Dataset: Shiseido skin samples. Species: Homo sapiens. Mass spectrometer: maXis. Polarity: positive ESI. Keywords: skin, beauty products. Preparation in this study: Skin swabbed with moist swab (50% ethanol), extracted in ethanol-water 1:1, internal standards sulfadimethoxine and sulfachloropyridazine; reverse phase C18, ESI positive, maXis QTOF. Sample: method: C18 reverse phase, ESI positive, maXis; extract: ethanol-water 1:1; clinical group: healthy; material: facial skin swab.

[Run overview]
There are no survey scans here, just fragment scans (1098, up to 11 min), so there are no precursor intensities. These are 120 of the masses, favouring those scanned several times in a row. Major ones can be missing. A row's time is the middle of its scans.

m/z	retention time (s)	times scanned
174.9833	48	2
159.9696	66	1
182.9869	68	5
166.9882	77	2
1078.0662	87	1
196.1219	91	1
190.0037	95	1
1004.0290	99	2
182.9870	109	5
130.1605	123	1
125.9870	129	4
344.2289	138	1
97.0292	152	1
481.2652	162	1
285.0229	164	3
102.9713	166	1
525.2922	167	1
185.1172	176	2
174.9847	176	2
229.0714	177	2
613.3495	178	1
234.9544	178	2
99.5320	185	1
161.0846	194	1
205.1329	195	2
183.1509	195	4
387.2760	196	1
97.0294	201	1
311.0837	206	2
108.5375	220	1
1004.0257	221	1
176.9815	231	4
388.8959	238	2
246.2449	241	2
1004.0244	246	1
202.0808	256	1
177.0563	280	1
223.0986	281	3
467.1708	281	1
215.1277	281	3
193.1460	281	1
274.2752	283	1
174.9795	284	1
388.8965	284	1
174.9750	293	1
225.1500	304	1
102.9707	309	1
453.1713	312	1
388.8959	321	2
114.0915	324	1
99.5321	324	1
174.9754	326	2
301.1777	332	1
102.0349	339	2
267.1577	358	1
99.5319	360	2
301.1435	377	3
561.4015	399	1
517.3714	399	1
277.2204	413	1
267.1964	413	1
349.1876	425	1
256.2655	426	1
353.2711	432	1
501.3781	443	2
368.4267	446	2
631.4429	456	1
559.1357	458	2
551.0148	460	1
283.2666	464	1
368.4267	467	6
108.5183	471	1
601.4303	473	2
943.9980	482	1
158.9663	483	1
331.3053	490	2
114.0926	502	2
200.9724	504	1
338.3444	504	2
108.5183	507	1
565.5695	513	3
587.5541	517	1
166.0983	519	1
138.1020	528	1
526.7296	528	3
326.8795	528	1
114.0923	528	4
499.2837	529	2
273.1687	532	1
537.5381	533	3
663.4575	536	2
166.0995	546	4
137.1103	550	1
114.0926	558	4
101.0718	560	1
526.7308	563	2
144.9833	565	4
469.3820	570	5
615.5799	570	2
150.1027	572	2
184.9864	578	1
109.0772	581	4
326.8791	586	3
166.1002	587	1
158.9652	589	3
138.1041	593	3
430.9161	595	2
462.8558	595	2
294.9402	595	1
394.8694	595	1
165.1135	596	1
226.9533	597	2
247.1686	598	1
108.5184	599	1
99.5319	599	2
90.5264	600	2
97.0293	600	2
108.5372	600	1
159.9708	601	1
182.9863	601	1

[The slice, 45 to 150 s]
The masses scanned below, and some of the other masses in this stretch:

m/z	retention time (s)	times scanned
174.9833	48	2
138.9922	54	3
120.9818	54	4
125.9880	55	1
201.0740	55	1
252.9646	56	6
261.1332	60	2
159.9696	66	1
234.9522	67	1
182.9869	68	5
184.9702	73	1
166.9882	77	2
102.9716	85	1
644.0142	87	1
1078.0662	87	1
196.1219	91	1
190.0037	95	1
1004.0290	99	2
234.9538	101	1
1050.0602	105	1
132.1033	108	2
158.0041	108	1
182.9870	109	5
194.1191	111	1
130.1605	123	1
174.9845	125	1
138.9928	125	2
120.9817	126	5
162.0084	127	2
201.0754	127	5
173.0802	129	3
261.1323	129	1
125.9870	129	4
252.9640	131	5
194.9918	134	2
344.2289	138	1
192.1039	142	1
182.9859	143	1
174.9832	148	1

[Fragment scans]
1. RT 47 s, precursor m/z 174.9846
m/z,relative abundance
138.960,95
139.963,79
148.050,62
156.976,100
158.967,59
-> Reads as inorganic or metal-containing ion. Estimated probability 0.80.

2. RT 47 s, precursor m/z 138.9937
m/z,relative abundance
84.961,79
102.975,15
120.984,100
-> Likely calcium adduct ion: CaCH7O5+. Estimated probability 0.79.

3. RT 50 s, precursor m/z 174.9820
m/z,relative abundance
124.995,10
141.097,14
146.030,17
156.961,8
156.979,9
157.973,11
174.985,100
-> Reads as inorganic or metal-containing ion. A better scan would help confirm this. Estimated probability 0.77.

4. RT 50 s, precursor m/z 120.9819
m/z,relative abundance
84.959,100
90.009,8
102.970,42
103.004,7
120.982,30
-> Reads as inorganic or metal-containing ion. A better scan would help confirm this. Estimated probability 0.77.

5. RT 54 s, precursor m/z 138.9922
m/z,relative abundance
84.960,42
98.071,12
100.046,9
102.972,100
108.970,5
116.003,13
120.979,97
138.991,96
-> Likely calcium adduct ion: CaCH7O5+. Estimated probability 0.79.

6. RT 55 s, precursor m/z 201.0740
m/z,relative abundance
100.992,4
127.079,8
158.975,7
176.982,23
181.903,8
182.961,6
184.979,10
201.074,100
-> Reads as inorganic or metal-containing ion. A better scan would help confirm this. Estimated probability 0.76.

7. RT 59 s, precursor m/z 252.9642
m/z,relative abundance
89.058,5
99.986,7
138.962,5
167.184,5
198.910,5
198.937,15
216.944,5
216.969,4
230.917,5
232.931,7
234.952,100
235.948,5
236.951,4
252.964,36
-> Reads as inorganic or metal-containing ion. A better scan would help confirm this. Estimated probability 0.78.

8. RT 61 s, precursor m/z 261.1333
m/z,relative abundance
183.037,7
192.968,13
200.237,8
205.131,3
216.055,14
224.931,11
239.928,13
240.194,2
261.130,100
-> Best ion formula, uncertain: C10H22NaO6+. This ion alone may not settle the call.

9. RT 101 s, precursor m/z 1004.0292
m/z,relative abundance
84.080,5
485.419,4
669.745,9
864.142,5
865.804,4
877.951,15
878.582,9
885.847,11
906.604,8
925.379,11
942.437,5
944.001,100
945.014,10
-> Mass differences fit C2H4O2 to 944.001.

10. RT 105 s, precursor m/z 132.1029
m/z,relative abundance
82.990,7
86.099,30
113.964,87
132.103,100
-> Best ion formula, uncertain: C6H14NO2+.

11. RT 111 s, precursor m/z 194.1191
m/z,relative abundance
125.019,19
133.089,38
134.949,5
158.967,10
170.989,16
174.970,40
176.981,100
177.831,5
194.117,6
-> Reads as inorganic or metal-containing ion. Estimated probability 0.80.

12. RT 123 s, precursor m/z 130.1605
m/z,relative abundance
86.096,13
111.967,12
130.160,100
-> Best ion formula, uncertain: C8H20N+. A better scan would help confirm this. Estimated probability 0.70.
Peak assignments:
  130.160 C8H20N+ (precursor)
  86.096 C5H12N+

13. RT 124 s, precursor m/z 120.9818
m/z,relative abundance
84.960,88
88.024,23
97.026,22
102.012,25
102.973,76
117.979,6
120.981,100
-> Reads as inorganic or metal-containing ion. A better scan would help confirm this. Estimated probability 0.72.

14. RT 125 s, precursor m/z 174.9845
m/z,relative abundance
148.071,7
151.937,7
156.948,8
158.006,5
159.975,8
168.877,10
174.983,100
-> Reads as inorganic or metal-containing ion. A better scan would help confirm this. Estimated probability 0.78.

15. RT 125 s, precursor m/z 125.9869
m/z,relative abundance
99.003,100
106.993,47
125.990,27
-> Best ion formula, uncertain: C3H6Cl2N+. This ion alone may not settle the call.

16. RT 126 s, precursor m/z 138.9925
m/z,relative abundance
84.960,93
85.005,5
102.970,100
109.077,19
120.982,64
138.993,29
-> Likely calcium adduct ion: CaCH7O5+. Estimated probability 0.79.

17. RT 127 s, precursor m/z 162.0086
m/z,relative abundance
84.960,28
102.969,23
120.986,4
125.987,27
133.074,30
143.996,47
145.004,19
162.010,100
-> Reads as inorganic or metal-containing ion. Estimated probability 0.80.

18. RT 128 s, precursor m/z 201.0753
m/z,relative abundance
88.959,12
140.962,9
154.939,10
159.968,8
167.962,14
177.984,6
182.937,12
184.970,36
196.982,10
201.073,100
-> Reads as inorganic or metal-containing ion. A better scan would help confirm this. Estimated probability 0.78.

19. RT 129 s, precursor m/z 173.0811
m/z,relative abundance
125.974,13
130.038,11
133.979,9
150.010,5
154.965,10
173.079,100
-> Best ion formula, uncertain: C8H13O4+. This ion alone may not settle the call.

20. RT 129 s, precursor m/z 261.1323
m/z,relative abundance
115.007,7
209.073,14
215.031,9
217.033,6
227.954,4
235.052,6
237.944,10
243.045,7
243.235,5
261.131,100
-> Best ion formula, uncertain: C10H22NaO6+. This ion alone may not settle the call.

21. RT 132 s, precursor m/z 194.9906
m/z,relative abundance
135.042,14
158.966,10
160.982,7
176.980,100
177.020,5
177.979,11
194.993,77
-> Reads as inorganic or metal-containing ion. Estimated probability 0.80.

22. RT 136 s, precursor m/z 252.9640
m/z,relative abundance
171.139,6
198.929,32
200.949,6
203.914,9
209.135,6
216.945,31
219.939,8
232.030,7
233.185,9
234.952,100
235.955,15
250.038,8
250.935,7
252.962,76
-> Reads as inorganic or metal-containing ion. Estimated probability 0.80.

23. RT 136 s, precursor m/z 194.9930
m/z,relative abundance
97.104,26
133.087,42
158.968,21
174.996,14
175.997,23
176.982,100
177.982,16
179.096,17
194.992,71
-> Reads as inorganic or metal-containing ion. A better scan would help confirm this. Estimated probability 0.70.

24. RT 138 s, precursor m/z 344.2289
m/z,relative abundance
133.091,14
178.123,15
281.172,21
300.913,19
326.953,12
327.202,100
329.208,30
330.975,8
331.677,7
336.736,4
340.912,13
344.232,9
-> C14H30O8, seen as [M+NH4]+; assigned to heptaethylene glycol, OCCOCCOCCOCCOCCOCCOCCO. Estimated probability 0.90. Likely class: Organooxygen compounds. A better scan would help confirm this.
Ranked candidates for C14H30O8 [M+NH4]+:
  heptaethylene glycol, OCCOCCOCCOCCOCCOCCOCCO (0.90)
  other (0.10)
Peak assignments:
  327.202 C14H31O8+
  178.123 C11H16NO+

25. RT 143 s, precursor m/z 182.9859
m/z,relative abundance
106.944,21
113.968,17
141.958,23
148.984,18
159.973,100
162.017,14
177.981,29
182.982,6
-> Reads as inorganic or metal-containing ion. Estimated probability 0.80.

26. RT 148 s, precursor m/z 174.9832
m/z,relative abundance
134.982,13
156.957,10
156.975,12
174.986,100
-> Reads as inorganic or metal-containing ion. A better scan would help confirm this. Estimated probability 0.78.

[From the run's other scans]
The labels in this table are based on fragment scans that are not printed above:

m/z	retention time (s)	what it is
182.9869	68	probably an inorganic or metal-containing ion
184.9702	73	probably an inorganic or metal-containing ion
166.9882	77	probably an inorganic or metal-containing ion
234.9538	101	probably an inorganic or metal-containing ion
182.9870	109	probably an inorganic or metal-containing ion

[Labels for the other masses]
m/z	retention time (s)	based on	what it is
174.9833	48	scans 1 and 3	probably an inorganic or metal-containing ion
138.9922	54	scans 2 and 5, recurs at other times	probably a calcium adduct ion (perhaps background, or a peak's tail)
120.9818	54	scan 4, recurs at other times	probably an inorganic or metal-containing ion (perhaps background, or a peak's tail)
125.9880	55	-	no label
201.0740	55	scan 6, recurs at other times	probably an inorganic or metal-containing ion (perhaps background, or a peak's tail)
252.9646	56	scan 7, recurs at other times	probably an inorganic or metal-containing ion (perhaps background, or a peak's tail)
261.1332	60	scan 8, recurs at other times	tentatively C10H22NaO6+ (perhaps background, or a peak's tail)
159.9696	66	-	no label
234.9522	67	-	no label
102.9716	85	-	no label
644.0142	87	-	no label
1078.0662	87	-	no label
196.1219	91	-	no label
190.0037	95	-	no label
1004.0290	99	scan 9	no label
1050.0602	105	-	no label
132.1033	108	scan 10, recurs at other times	tentatively C6H14NO2+ (perhaps background, or a peak's tail)
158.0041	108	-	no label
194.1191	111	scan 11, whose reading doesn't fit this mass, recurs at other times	no label (perhaps background, or a peak's tail)
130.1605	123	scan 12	tentatively C8H20N+
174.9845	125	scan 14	probably an inorganic or metal-containing ion
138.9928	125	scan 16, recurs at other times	probably a calcium adduct ion (perhaps background, or a peak's tail)
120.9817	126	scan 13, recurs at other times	probably an inorganic or metal-containing ion (perhaps background, or a peak's tail)
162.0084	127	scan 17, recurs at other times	probably an inorganic or metal-containing ion (perhaps background, or a peak's tail)
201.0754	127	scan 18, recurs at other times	probably an inorganic or metal-containing ion (perhaps background, or a peak's tail)
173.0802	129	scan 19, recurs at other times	tentatively C8H13O4+ (perhaps background, or a peak's tail)
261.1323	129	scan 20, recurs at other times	tentatively C10H22NaO6+ (perhaps background, or a peak's tail)
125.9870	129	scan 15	tentatively C3H6Cl2N+
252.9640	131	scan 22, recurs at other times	probably an inorganic or metal-containing ion (perhaps background, or a peak's tail)
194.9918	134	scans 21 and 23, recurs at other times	probably an inorganic or metal-containing ion (perhaps background, or a peak's tail)
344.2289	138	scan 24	likely heptaethylene glycol, C14H30O8 [M+NH4]+, usually a lab contaminant
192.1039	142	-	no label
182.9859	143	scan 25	probably an inorganic or metal-containing ion
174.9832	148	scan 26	probably an inorganic or metal-containing ion